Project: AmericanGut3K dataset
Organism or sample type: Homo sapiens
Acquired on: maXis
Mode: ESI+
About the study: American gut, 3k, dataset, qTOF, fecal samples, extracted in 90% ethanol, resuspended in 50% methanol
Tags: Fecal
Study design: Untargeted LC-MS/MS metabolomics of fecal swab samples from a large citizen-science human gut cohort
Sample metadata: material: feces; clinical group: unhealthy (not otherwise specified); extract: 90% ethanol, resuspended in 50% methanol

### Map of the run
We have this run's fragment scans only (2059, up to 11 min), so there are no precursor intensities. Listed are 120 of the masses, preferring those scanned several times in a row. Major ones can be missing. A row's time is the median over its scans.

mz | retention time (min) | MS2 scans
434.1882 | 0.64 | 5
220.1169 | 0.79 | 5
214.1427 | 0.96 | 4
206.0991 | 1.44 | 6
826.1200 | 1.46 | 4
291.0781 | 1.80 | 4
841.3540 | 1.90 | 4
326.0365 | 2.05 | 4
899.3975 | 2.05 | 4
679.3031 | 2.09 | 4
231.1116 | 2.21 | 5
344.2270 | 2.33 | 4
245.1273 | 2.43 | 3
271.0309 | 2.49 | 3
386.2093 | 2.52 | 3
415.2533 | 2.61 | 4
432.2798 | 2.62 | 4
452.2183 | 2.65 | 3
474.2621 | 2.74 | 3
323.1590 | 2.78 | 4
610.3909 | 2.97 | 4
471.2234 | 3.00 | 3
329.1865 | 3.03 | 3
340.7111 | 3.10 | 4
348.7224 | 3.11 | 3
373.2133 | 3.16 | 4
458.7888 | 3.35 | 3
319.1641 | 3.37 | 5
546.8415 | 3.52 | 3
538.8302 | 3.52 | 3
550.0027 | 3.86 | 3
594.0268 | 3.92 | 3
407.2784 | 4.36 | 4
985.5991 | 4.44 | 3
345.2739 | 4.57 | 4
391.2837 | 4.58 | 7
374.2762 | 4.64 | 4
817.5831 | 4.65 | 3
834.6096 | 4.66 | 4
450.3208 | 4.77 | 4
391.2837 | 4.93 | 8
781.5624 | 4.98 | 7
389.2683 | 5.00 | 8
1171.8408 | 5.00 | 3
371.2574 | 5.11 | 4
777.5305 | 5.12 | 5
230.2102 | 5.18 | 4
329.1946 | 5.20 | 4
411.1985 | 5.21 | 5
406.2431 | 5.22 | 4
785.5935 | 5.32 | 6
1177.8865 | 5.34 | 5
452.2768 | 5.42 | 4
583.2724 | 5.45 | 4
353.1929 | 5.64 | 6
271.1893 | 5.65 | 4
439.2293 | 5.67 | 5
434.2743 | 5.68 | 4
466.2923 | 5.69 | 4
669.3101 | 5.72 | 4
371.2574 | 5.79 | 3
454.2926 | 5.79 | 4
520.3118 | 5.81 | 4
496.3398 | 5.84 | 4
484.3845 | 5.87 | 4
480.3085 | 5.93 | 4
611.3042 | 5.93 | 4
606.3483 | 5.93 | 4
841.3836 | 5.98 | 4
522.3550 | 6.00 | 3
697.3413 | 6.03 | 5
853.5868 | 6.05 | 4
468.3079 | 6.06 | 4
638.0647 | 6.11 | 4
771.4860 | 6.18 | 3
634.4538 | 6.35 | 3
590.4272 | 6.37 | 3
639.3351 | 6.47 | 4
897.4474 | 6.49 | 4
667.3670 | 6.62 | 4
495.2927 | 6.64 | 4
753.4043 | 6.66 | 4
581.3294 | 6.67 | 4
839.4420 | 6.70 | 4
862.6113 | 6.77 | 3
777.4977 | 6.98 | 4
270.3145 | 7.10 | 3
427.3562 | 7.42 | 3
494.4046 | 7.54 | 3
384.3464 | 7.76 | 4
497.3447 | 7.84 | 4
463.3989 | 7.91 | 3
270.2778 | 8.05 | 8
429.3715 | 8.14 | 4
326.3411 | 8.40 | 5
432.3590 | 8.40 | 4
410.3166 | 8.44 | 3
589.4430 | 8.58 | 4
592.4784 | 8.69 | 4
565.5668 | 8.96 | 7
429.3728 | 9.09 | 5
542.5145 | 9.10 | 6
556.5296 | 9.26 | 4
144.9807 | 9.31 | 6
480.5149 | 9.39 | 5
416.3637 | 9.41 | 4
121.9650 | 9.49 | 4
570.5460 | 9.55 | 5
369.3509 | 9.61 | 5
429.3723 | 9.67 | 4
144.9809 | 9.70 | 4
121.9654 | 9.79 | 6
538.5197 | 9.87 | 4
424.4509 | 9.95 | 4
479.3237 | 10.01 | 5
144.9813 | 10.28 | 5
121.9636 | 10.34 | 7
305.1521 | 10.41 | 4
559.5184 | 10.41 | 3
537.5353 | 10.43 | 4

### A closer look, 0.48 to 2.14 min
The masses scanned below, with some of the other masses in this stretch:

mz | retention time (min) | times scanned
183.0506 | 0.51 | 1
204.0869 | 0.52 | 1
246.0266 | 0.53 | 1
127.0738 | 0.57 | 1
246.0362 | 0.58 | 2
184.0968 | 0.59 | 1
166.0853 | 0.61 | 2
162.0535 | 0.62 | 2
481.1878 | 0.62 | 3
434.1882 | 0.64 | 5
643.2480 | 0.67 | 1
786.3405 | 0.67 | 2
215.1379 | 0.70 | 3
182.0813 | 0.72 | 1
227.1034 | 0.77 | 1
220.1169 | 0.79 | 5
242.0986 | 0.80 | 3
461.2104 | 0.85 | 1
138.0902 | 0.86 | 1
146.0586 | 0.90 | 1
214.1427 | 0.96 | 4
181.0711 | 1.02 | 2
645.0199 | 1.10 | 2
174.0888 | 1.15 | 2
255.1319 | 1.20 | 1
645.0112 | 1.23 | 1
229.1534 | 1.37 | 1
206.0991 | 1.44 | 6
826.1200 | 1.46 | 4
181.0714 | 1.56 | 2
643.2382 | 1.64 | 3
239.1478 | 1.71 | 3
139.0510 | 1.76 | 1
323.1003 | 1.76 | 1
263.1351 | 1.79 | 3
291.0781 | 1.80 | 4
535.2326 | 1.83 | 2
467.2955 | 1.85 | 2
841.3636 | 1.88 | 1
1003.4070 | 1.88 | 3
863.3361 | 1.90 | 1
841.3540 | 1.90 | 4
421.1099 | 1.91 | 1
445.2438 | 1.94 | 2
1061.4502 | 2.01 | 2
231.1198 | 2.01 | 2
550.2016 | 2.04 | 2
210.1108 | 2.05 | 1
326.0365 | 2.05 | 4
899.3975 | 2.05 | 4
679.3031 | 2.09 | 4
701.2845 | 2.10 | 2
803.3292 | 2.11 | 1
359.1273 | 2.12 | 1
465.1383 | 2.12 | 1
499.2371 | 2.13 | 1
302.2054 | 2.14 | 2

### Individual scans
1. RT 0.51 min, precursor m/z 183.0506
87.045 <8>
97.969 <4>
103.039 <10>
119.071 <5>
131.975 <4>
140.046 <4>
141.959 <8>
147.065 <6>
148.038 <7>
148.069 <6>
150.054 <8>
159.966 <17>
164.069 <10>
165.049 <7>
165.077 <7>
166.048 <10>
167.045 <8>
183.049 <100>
Tentative composition C6H7N4O3+. A better scan would help confirm this.

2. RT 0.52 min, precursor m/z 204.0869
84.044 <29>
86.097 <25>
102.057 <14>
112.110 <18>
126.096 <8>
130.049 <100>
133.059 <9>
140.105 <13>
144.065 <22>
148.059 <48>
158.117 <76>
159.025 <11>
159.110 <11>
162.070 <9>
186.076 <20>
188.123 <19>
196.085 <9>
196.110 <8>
Likely formula C8H13NO5 ([M+H]+, ion C8H14NO5+). Estimated probability 0.85. Class: Carboxylic acids and derivatives.
Fragment ions: m/z 84.044 C4H6NO+ loss of C4H8O4; m/z 86.097 C5H12N+ loss of C3H2O5; m/z 130.049 C5H8NO3+ loss of C3H6O2; m/z 144.065 C6H10NO3+ loss of C2H4O2; m/z 148.059 C5H10NO4+ loss of C3H4O; m/z 186.076 C8H12NO4+ loss of H2O

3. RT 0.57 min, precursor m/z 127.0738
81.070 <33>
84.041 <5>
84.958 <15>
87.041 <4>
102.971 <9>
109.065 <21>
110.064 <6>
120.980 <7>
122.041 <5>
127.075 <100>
Fragments with one fitting formula: 109.065 C7H9O+, 81.070 C6H9+.

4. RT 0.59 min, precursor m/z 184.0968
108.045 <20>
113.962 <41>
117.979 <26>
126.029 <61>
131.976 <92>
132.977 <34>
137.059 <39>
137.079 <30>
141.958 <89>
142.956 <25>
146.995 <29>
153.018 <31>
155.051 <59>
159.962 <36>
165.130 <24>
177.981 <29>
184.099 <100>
Tentative composition C9H14NO3+. Another ion of the same compound would help confirm this.

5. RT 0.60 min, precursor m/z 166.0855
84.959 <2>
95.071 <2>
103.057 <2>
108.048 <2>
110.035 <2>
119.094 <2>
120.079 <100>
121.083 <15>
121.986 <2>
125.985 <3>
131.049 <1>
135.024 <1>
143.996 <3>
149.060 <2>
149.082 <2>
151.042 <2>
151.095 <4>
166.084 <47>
Likely Phenylalanine, NC(Cc1ccccc1)C(=O)O (C9H11NO2, [M+H]+). A better scan would help confirm this. Estimated probability 0.77.
Chance of each structure for C9H11NO2 [M+H]+: Phenylalanine, NC(Cc1ccccc1)C(=O)O: 0.77; not listed: 0.23
Fragment ions: m/z 120.079 C8H10N+ phenylalanine immonium; m/z 166.084 C9H12NO2+ precursor

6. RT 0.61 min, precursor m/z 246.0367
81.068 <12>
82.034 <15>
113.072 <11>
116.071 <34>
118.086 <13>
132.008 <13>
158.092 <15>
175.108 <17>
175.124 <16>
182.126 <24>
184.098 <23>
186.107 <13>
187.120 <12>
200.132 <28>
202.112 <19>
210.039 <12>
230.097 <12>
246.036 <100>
Not annotated.

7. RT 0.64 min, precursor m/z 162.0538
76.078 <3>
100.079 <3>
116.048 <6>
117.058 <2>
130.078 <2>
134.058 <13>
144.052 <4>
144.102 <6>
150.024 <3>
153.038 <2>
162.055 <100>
Likely formula C9H7NO2 ([M+H]+, ion C9H8NO2+).

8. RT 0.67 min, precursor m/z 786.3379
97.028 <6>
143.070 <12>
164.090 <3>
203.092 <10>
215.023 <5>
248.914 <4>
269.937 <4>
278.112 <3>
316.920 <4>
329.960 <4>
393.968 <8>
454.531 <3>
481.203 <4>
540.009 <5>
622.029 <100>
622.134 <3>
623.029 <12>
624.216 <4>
Fragments with one fitting formula: 143.070 C7H11O3+, 97.028 C5H5O2+.

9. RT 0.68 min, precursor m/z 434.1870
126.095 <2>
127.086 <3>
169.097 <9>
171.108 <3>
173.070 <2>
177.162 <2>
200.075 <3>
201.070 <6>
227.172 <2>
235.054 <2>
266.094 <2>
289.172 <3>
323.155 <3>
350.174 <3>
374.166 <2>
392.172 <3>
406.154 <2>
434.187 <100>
Likely Brexpiprazole, O=c1ccc2ccc(OCCCCN3CCN(c4cccc5sccc45)CC3)cc2[nH]1 (C25H27N3O2S, [M+H]+). A better scan would help confirm this. Estimated probability 0.89.
Chance of each structure for C25H27N3O2S [M+H]+: Brexpiprazole, O=c1ccc2ccc(OCCCCN3CCN(c4cccc5sccc45)CC3)cc2[nH]1: 0.89; not listed: 0.11
Fragment ions: m/z 127.086 C6H11N2O+; m/z 169.097 C8H13N2O2+; m/z 173.070 C10H9N2O+; m/z 177.162 C13H21+; m/z 201.070 C16H9+; m/z 323.155 C20H23N2S+ loss of C5H5NO2; m/z 350.174 C25H22N2+•; m/z 374.166 C23H24N3S+ loss of C2H4O2; m/z 406.154 C23H24N3O2S+ loss of C2H4; m/z 434.187 C25H28N3O2S+ precursor

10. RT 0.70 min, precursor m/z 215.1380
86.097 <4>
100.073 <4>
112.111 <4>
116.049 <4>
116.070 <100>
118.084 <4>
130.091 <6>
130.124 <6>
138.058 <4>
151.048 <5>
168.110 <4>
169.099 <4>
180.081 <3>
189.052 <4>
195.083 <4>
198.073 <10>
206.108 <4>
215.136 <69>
Likely formula C10H18N2O3 ([M+H]+, ion C10H19N2O3+). Estimated probability 0.83. Class: Carboxylic acids and derivatives.
Chance of each structure for C10H18N2O3 [M+H]+: Valylproline, CC(C)C(N)C(=O)N1CCCC1C(=O)O: 0.15; not listed: 0.85
Fragment ions: m/z 86.097 C5H12N+ loss of C5H7NO3; m/z 116.070 C5H10NO2+ loss of C5H9NO; m/z 215.136 C10H19N2O3+ precursor

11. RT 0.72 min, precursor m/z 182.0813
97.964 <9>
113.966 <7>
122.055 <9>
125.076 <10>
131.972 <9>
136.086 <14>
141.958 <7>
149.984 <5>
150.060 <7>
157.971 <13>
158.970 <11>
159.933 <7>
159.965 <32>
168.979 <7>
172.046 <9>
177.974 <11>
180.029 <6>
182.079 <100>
Tentative composition C9H12NO3+.

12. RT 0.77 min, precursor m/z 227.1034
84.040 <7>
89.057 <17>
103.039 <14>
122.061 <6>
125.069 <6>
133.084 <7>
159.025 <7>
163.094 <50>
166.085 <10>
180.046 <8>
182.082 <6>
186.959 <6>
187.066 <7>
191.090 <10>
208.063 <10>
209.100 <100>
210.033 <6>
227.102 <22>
Tentative composition C10H15N2O4+. A better scan would help confirm this. Some main peaks are unassigned, so the spectrum may be mixed.

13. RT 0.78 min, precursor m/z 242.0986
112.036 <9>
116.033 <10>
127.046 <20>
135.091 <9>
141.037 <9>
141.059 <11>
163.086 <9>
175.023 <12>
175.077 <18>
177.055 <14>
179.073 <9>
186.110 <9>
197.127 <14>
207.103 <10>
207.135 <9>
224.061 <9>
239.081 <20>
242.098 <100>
Tentative composition C9H17NNaO5+. A better scan would help confirm this.

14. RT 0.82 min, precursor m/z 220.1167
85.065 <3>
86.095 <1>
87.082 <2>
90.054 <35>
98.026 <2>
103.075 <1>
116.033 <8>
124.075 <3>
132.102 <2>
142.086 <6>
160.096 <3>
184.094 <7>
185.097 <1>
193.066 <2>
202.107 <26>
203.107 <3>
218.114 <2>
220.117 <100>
Level 3: C9H17NO5 | [M+H]+ | pantothenic acid or isomer | CC(C)(CO)C(O)C(=O)NCCC(=O)O.
Fragment ions: m/z 85.065 C5H9O+ loss of C4H9NO4; m/z 90.054 C3H8NO2+ loss of C6H10O3; m/z 103.075 C5H11O2+ loss of C4H7NO3; m/z 116.033 C4H6NO3+ loss of C5H12O2; m/z 124.075 C7H10NO+; m/z 142.086 C7H12NO2+ loss of C2H6O3; m/z 160.096 C7H14NO3+ loss of C2H4O2; m/z 202.107 C9H16NO4+ loss of H2O; m/z 220.117 C9H18NO5+ precursor

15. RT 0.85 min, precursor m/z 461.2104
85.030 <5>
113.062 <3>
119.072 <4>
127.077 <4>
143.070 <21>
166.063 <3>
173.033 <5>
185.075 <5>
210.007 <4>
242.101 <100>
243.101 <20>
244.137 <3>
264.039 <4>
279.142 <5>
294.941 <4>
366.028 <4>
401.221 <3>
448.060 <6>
Elutes with scan 14, and the two masses fit one molecule, C9H17NO5, as [M+H]+ there and [2M+Na]+ here. That would make the ion C18H34N2NaO10+.
Fragment ions: m/z 143.070 C7H11O3+; m/z 173.033 C9H5N2O2+; m/z 185.075 C4H13N2O6+; m/z 242.101 C11H16NO5+; m/z 243.101 C15H15O3+; m/z 279.142 C12H23O7+ loss of C6H11N2NaO3

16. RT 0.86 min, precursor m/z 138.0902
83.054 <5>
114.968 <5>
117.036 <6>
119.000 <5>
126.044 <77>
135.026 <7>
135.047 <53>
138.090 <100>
Tentative composition C8H12NO+. Some main peaks are unassigned, so the spectrum may be mixed.

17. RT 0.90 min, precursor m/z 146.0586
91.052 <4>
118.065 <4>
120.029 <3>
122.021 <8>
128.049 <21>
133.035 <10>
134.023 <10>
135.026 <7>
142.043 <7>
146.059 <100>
The ion is C9H8NO+. A better scan would help confirm this.

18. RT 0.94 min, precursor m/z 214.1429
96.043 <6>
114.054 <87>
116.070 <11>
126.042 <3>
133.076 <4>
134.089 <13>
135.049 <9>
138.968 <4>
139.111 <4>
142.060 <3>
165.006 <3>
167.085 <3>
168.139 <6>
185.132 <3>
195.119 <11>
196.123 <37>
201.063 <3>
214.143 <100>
Likely formula C11H19NO3 ([M+H]+, ion C11H20NO3+). Estimated probability 0.81.
Fragment ions: m/z 96.043 C5H6NO+ loss of C6H14O2; m/z 114.054 C5H8NO2+ loss of C6H12O; m/z 116.070 C5H10NO2+ loss of C6H10O; m/z 139.111 C9H15O+ loss of C2H5NO2; m/z 214.143 C11H20NO3+ precursor

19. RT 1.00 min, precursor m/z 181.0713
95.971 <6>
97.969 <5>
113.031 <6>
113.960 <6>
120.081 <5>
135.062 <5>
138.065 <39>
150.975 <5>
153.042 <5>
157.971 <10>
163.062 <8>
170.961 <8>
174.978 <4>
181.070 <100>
[M+H]+ of C7H8N4O2; a weak lead is Theobromine, Cn1cnc2c1c(=O)[nH]c(=O)n2C or something close to it.

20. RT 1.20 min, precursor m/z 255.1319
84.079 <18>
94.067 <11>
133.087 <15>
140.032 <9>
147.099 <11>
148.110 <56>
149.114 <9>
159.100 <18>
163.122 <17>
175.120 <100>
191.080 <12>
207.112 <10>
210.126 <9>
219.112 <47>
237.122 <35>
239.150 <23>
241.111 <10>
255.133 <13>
[M+H]+ of C12H18N2O4; best candidate, uncertain: pyrraline, NC(CCCCn1c(C=O)ccc1CO)C(=O)O. Estimated probability 0.62.
Chance of each structure for C12H18N2O4 [M+H]+: pyrraline, NC(CCCCn1c(C=O)ccc1CO)C(=O)O: 0.62; not listed: 0.38
Fragment ions: m/z 84.079 C5H10N+ loss of C7H9NO4; m/z 133.087 C9H11N+•; m/z 148.110 C10H14N+ loss of C2H5NO4; m/z 159.100 C8H15O3+ loss of C4H4N2O; m/z 163.122 C10H15N2+ loss of C2H4O4; m/z 191.080 C10H11N2O2+; m/z 207.112 C11H15N2O2+ loss of CH4O2; m/z 219.112 C12H15N2O2+ loss of 2 H2O; m/z 237.122 C12H17N2O3+ loss of H2O; m/z 255.133 C12H19N2O4+ precursor

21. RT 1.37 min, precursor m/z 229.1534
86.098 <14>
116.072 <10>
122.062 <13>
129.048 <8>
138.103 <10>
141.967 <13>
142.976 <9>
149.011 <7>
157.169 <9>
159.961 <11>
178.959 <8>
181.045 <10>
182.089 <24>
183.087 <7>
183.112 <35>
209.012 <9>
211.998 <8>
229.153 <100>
Tentative composition C11H21N2O3+. A better scan would help confirm this.

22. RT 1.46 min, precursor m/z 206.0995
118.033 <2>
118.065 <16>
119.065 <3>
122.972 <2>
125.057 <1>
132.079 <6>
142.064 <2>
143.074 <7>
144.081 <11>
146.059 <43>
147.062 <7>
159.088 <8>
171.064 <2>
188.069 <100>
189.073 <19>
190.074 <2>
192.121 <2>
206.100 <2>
Fragments with one fitting formula: 144.081 C10H10N+, 118.065 C8H8N+.

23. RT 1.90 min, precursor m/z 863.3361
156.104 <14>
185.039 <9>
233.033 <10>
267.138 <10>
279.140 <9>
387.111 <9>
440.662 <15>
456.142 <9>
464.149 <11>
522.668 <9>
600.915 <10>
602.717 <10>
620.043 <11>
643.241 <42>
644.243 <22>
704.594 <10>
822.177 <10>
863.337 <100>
Likely formula C33H60O24 ([M+Na]+, ion C33H60NaO24+). Another ion of the same compound would help confirm this. Estimated probability 0.72.
Fragment ions: m/z 267.138 C18H19O2+; m/z 279.140 C12H23O7+; m/z 863.337 C33H60NaO24+ precursor

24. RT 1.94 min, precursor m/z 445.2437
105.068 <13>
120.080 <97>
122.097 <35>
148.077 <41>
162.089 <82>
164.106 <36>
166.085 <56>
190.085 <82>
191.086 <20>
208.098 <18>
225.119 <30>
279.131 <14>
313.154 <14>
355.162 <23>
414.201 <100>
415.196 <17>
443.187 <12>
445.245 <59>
Tentative composition C23H33N4O5+. Estimated probability 0.71.
Chance of each structure for C23H32N4O5 [M+H]+: Radiosumin B, CNC1C=CC(=CC(NC(C)=O)C(=O)NC(C=C2C=CC(NC(C)=O)CC2)C(=O)O)CC1: 0.35; not listed: 0.65
Fragment ions: m/z 105.068 C8H9+; m/z 120.080 C8H10N+; m/z 122.097 C8H12N+; m/z 164.106 C10H14NO+; m/z 166.085 C9H12NO2+; m/z 190.085 C11H12NO2+; m/z 208.098 C14H12N2+•; m/z 225.119 C6H17N4O5+; m/z 279.131 C14H19N2O4+ loss of C9H14N2O; m/z 313.154 C18H21N2O3+ loss of C5H12N2O2; m/z 355.162 C20H23N2O4+ loss of C3H10N2O; m/z 414.201 C22H28N3O5+ loss of CH5N; m/z 415.196 C21H27N4O5+ loss of C2H6; m/z 445.245 C23H33N4O5+ precursor

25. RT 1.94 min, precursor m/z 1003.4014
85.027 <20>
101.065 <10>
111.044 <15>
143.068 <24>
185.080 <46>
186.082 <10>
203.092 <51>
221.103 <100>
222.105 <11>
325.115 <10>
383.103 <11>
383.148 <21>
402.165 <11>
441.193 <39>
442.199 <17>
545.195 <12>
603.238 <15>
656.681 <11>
Fragments with one fitting formula: 111.044 C6H7O2+, 85.027 C4H5O2+.

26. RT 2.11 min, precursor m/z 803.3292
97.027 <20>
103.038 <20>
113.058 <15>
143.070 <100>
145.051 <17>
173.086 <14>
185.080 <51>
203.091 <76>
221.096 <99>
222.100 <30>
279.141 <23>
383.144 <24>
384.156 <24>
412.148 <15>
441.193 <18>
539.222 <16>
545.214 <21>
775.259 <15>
Fragments with one fitting formula: 143.070 C7H11O3+, 103.038 C4H7O3+.

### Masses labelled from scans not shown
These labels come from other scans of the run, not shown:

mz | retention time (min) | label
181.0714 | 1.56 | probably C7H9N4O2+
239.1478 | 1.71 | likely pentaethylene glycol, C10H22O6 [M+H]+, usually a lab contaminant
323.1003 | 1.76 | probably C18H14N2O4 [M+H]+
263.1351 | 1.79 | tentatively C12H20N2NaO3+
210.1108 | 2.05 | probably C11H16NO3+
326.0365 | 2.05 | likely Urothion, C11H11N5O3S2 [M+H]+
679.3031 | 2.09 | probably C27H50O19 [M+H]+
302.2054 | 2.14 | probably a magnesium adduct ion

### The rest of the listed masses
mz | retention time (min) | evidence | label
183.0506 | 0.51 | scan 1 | tentatively C6H7N4O3+
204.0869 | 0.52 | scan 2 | probably C8H13NO5 [M+H]+
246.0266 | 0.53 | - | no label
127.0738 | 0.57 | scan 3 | no label
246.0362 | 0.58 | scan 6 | no label
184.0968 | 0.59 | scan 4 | tentatively C9H14NO3+
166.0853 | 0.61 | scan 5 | likely Phenylalanine, C9H11NO2 [M+H]+
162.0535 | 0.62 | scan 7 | probably C9H7NO2 [M+H]+
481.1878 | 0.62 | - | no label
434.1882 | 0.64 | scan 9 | likely Brexpiprazole, C25H27N3O2S [M+H]+
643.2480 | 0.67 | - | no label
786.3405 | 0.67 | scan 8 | no label
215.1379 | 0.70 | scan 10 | probably C10H18N2O3 [M+H]+
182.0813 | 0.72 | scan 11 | tentatively C9H12NO3+
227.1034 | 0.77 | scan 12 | tentatively C10H15N2O4+ (the spectrum may be mixed)
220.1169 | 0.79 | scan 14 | tentatively pantothenic acid or an isomer, C9H17NO5 [M+H]+
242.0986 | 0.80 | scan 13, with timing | probably [M+Na]+ of the molecule that gives 220.1169 (tentatively pantothenic acid or an isomer)
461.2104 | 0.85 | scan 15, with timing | probably [2M+Na]+ of the molecule that gives 220.1169 (tentatively pantothenic acid or an isomer)
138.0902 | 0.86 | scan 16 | tentatively C8H12NO+ (the spectrum may be mixed)
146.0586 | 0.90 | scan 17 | probably C9H8NO+
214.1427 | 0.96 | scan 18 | probably C11H19NO3 [M+H]+
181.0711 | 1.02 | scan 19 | tentatively Theobromine or an isomer, C7H8N4O2 [M+H]+
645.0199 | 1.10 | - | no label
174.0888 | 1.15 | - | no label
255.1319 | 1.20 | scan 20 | tentatively pyrraline, C12H18N2O4 [M+H]+
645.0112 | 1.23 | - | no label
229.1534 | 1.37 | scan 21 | tentatively C11H21N2O3+
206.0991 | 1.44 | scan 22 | no label
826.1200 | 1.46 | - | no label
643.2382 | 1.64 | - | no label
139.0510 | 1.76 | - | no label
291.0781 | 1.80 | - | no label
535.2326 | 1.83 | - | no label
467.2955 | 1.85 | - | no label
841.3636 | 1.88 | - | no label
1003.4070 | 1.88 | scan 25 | no label
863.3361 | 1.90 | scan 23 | probably C33H60O24 [M+Na]+
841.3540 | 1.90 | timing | probably [M+H]+ of the molecule that gives 863.3361 (C33H60O24)
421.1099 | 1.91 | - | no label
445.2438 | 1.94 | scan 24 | tentatively C23H33N4O5+
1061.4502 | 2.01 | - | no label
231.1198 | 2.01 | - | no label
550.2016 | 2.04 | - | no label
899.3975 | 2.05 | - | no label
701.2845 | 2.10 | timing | probably [M+Na]+ of the molecule that gives 679.3031 (C27H50O19)
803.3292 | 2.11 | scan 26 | no label
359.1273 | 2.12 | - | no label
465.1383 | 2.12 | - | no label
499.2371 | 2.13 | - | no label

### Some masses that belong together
- At 0.79 min, 3 masses probably come from one molecule, tentatively pantothenic acid or an isomer (C9H17NO5): 220.1169 [M+H]+, 242.0986 [M+Na]+ and 461.2104 [2M+Na]+.
- At 1.90 min, 2 masses probably come from one molecule, C33H60O24: 863.3361 [M+Na]+ and 841.3540 [M+H]+.
- At 2.09 min, 2 masses probably come from one molecule, C27H50O19: 679.3031 [M+H]+ and 701.2845 [M+Na]+.